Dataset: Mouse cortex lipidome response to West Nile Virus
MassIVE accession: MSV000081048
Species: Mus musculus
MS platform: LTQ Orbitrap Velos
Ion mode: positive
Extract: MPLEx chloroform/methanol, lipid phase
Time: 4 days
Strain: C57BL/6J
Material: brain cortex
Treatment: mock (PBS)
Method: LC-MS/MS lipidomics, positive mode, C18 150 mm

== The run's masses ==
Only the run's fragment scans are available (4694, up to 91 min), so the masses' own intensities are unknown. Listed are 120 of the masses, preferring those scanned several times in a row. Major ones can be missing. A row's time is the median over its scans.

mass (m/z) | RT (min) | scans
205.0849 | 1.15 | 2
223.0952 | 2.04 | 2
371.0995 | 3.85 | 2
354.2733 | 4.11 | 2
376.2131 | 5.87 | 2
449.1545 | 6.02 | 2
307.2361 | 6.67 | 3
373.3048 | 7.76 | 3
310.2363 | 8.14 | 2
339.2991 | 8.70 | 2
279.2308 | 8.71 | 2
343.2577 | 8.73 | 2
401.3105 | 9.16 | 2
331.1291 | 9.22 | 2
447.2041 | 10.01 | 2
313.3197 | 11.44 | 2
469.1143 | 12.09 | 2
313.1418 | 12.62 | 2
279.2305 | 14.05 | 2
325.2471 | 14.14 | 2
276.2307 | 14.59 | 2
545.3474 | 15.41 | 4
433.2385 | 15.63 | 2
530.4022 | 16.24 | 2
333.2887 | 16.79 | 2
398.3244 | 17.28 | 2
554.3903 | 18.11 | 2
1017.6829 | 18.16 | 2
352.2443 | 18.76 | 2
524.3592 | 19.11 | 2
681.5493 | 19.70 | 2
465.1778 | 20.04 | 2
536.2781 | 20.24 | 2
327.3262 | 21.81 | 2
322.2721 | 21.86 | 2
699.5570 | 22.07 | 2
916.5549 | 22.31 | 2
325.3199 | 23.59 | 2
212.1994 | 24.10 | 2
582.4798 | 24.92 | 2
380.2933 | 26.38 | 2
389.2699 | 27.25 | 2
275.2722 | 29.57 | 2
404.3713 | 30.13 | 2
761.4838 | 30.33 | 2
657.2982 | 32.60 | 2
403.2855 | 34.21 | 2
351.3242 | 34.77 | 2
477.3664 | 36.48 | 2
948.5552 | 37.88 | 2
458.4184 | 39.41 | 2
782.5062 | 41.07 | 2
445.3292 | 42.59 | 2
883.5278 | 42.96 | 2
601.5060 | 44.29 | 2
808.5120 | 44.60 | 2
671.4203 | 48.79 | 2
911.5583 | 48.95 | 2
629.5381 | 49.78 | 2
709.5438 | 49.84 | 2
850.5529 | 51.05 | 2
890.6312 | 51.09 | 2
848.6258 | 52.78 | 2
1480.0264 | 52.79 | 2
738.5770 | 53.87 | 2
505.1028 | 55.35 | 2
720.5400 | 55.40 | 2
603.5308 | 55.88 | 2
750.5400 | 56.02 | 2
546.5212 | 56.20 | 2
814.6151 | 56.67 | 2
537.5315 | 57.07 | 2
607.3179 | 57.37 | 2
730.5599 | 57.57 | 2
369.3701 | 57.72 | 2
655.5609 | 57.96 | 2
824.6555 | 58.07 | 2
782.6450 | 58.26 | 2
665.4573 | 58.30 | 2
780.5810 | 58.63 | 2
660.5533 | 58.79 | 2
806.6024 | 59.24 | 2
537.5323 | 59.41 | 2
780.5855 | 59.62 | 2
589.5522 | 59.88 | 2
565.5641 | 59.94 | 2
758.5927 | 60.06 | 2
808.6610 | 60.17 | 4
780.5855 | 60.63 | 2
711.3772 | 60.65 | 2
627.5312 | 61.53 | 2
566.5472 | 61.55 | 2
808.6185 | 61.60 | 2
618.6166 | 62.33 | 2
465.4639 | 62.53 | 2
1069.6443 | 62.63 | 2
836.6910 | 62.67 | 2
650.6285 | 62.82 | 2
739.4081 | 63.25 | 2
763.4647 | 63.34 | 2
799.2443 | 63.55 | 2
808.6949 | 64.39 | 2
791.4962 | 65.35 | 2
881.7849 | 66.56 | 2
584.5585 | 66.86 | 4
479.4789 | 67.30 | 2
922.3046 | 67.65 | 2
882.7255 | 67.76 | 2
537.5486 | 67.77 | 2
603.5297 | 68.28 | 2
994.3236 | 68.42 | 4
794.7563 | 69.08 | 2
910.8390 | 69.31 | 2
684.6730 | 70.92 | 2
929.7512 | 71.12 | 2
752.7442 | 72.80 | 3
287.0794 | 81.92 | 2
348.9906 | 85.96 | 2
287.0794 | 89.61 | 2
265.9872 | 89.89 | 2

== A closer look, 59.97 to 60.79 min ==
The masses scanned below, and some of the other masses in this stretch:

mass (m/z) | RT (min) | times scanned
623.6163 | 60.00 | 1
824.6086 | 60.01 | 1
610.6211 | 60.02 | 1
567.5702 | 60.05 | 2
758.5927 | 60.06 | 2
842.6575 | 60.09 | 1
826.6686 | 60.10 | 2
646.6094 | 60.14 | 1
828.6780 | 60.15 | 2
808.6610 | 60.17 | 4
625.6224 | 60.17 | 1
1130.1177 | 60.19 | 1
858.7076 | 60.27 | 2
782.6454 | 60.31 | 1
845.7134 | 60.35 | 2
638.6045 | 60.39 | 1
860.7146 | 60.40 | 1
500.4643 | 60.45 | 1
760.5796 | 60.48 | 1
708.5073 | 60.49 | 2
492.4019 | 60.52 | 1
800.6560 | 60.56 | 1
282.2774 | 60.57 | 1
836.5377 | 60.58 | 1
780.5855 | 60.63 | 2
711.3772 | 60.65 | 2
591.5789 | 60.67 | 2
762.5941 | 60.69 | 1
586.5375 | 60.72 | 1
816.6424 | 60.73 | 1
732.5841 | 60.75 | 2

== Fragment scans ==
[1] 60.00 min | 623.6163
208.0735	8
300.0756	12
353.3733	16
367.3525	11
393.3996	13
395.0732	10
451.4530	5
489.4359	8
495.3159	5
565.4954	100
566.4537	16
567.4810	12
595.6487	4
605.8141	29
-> Likely inorganic or metal-containing ion. A better scan would help confirm this.

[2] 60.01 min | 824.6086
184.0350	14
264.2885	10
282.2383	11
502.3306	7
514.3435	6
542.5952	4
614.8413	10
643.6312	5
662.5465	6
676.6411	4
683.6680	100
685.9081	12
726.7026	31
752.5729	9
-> Ion formula probably C47H87NO8P+. A better scan would help confirm this.

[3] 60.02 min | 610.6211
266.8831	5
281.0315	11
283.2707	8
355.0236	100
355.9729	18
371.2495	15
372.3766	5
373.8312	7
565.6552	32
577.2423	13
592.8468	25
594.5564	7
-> Likely siloxane background ion. A better scan would help confirm this.

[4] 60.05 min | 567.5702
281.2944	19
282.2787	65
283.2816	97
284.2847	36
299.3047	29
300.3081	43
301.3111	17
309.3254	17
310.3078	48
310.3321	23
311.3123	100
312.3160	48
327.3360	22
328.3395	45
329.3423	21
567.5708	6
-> Composition C36H73N2O2+; not identified further. What was isolated is the M+2 isotope of that ion.

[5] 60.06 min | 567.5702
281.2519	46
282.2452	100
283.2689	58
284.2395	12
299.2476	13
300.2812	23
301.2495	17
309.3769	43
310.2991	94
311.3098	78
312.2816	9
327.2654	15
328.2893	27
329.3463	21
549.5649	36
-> Ion formula probably C36H73N2O2+. What was isolated is the M+2 isotope of that ion.

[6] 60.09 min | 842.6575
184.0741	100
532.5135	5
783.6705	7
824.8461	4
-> Level 3: PC 40:2 | C48H92NO8P | [M+H]+.

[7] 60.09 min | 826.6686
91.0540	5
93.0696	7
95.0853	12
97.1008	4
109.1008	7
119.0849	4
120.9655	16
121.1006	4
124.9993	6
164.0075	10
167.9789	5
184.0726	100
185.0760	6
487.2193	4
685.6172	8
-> Level 3: PC O-40:3 | C48H92NO7P | [M+H]+.
Peak formulas, by exact mass: m/z 184.0726 C5H15NO4P+ | m/z 124.9993 C2H6O4P+ | m/z 121.1006 C9H13+ | m/z 119.0849 C9H11+ | m/z 109.1008 C8H13+ | m/z 97.1008 C7H13+ | m/z 95.0853 C7H11+ | m/z 93.0696 C7H9+ | m/z 91.0540 C7H7+

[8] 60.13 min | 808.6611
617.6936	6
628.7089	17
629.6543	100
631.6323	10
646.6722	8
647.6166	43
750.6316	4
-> Composition C48H90NO8+; not identified further. A better scan would help confirm this.

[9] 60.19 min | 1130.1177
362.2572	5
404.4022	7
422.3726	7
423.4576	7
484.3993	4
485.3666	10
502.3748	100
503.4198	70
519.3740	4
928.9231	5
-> Ion formula probably C72H145N4O4+. Another ion of the same compound would help confirm this.

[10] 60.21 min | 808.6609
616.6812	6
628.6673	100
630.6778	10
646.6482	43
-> Composition C48H90NO8+; not identified further. A better scan would help confirm this.

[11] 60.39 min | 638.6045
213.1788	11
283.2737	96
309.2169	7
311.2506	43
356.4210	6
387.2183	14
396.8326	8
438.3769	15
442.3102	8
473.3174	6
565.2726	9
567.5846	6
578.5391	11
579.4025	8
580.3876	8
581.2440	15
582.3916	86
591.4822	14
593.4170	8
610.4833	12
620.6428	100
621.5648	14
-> Ion formula probably C40H80NO4+. Much of the strong signal is not assigned to this ion.

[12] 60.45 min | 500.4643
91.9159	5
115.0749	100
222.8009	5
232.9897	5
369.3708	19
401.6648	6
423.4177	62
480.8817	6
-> Composition C30H62NO4+; not identified further.
Peak formulas, by exact mass: m/z 423.4177 C28H55O2+ | m/z 369.3708 C24H49O2+ | m/z 115.0749 C6H11O2+

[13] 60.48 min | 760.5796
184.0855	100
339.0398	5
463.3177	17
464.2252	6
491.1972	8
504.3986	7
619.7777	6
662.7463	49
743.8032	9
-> Ion formula probably C42H83NO8P+. Likely class: Glycerophospholipids.
Peak formulas, by exact mass: m/z 463.3177 C24H48O6P+

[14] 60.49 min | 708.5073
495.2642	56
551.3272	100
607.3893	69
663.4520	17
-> Losses from the precursor: C2H7N to 663.4520. Candidate ion formulas, none certain: C44H71NO4P+, score 0.13.

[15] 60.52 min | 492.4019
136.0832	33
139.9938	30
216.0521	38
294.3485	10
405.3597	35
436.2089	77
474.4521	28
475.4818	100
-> Ion formula probably C30H54NO4+. A better scan would help confirm this. Much of the strong signal is not assigned to this ion.

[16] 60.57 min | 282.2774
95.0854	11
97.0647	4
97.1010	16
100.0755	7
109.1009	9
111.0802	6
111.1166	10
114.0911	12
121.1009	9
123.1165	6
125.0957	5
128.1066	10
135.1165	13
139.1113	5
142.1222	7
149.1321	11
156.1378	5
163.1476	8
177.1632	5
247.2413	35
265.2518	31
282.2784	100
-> A weak lead: FA 18:1 amide, C18H35NO, [M+H]+.
Peak formulas, by exact mass: m/z 282.2784 precursor | m/z 265.2518 C18H33O+ | m/z 247.2413 C18H31+ | m/z 156.1378 C9H18NO+ | m/z 149.1321 C11H17+ | m/z 142.1222 C8H16NO+ | m/z 139.1113 C9H15O+ | m/z 135.1165 C10H15+ | m/z 128.1066 C7H14NO+ | m/z 125.0957 C8H13O+ | m/z 123.1165 C9H15+ | m/z 121.1009 C9H13+ | m/z 114.0911 C6H12NO+ | m/z 111.1166 C8H15+ | m/z 111.0802 C7H11O+ | m/z 109.1009 C8H13+ | m/z 100.0755 C5H10NO+ | m/z 97.1010 C7H13+ | m/z 97.0647 C6H9O+ | m/z 95.0854 C7H11+

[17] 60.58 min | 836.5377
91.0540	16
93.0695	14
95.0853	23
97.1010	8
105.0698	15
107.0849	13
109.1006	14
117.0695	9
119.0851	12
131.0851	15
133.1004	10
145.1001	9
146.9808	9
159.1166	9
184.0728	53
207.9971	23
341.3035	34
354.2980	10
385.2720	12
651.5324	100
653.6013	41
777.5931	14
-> Ion C46H79NO10P+, likely [M+H]+ of C46H78NO10P; structure open. Likely class: Glycerophospholipids.
Peak formulas, by exact mass: m/z 354.2980 C21H40NO3+ | m/z 341.3035 C21H41O3+ | m/z 184.0728 C5H15NO4P+ | m/z 159.1166 C12H15+ | m/z 145.1001 C11H13+ | m/z 133.1004 C10H13+ | m/z 131.0851 C10H11+ | m/z 119.0851 C9H11+ | m/z 117.0695 C9H9+ | m/z 109.1006 C8H13+ | m/z 107.0849 C8H11+ | m/z 105.0698 C8H9+ | m/z 97.1010 C7H13+ | m/z 95.0853 C7H11+ | m/z 93.0695 C7H9+ | m/z 91.0540 C7H7+

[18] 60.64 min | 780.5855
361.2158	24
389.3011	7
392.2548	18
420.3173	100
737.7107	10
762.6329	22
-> Ion formula probably C45H83NO7P+.

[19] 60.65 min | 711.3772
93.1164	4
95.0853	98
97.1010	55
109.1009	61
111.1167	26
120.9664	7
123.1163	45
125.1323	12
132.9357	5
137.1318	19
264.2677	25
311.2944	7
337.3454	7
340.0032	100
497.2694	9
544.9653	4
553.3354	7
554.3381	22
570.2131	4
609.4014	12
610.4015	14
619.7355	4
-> Fragments with one fitting formula: 137.1318 C10H17+, 125.1323 C9H17+, 123.1163 C9H15+, 111.1167 C8H15+, 109.1009 C8H13+, 97.1010 C7H13+, 95.0853 C7H11+.

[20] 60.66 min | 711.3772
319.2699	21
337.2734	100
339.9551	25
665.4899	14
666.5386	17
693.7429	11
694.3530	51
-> Losses from the precursor: NH3 to 694.3530. Candidate ion formulas, none certain: C34H55N4O12+, score 0.41.

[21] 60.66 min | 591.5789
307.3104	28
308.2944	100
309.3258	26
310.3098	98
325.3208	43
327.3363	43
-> [M+H]+ of C38H74N2O2; a weak lead is N-[2-[[(Z)-octadec-9-enoyl]amino]ethyl]octadecanamide, CCCCCCCCC=CCCCCCCCC(=O)NCCNC(=O)CCCCCCCCCCCCCCCCC or something close to it. Likely class: Fatty Acyls.
Peak formulas, by exact mass: m/z 327.3363 C20H43N2O+ | m/z 325.3208 C20H41N2O+ | m/z 310.3098 C20H40NO+ | m/z 309.3258 C20H41N2+ | m/z 308.2944 C20H38NO+ | m/z 307.3104 C20H39N2+

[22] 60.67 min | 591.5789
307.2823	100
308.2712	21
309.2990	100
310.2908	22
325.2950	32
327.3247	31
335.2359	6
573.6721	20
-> Ion formula probably C38H75N2O2+. A better scan would help confirm this. Much of the strong signal is not assigned to this ion.

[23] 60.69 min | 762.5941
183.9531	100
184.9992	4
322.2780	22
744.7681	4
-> Ion formula probably C42H85NO8P+. A better scan would help confirm this.

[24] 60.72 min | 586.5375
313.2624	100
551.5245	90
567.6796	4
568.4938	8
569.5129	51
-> Ion formula probably C35H72NO5+.
Peak formulas, by exact mass: m/z 569.5129 C35H69O5+

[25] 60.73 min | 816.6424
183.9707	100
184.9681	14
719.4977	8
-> Ion formula probably C46H91NO8P+. A better scan would help confirm this. Much of the strong signal is not assigned to this ion.

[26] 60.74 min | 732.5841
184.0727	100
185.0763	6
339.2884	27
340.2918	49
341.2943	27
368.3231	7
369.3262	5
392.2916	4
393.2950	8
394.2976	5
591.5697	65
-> Ion formula probably C41H83NO7P+. Likely class: Glycerophospholipids.
Peak formulas, by exact mass: m/z 591.5697 C39H75O3+ | m/z 392.2916 C20H43NO4P+ | m/z 339.2884 C21H39O3+ | m/z 184.0727 C5H15NO4P+

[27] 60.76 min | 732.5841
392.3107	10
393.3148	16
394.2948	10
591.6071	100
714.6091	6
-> Ion formula probably C41H83NO7P+. Likely class: Glycerophospholipids. A better scan would help confirm this.
Peak formulas, by exact mass: m/z 591.6071 C40H79O2+ | m/z 394.2948 C23H40NO4+ | m/z 393.3148 C28H41O+

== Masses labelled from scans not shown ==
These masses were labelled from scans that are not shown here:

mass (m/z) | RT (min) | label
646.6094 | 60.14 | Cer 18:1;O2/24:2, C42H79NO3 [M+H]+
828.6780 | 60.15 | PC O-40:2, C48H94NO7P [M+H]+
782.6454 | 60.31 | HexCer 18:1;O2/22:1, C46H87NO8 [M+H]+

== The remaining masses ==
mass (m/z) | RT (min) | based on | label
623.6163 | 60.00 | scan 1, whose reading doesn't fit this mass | unknown
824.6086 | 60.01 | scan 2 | tentatively C47H87NO8P+
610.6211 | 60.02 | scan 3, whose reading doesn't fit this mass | unknown
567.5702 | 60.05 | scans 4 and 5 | perhaps an isotope peak of C36H73N2O2+
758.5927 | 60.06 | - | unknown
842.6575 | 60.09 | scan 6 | PC 40:2, C48H92NO8P [M+H]+
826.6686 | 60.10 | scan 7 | PC O-40:3, C48H92NO7P [M+H]+
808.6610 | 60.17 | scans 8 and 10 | probably C48H90NO8+
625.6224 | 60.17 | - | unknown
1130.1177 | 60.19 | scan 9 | tentatively C72H145N4O4+
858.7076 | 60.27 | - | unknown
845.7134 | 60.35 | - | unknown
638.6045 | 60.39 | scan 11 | tentatively C40H80NO4+ (the spectrum may be mixed)
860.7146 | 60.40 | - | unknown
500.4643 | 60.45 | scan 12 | C30H62NO4+
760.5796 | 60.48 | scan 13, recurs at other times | tentatively C42H83NO8P+ (perhaps background, or a peak's tail)
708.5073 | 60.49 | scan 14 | unknown
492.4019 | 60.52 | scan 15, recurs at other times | tentatively C30H54NO4+ (the spectrum may be mixed) (perhaps background, or a peak's tail)
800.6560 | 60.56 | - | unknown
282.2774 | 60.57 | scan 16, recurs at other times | tentatively FA 18:1 amide, C18H35NO [M+H]+, usually a lab contaminant (perhaps background, or a peak's tail)
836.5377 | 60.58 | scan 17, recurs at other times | probably C46H78NO10P [M+H]+ (perhaps background, or a peak's tail)
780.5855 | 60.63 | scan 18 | tentatively C45H83NO7P+
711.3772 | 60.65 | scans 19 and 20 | unknown
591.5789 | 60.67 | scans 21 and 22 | tentatively N-[2-[[(Z)-octadec-9-enoyl]amino]ethyl]octadecanamide or an isomer, C38H74N2O2 [M+H]+, usually a lab contaminant
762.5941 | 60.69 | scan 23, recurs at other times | tentatively C42H85NO8P+ (perhaps background, or a peak's tail)
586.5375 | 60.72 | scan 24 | tentatively C35H72NO5+
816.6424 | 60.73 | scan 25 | tentatively C46H91NO8P+ (the spectrum may be mixed)
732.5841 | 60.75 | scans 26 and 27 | tentatively C41H83NO7P+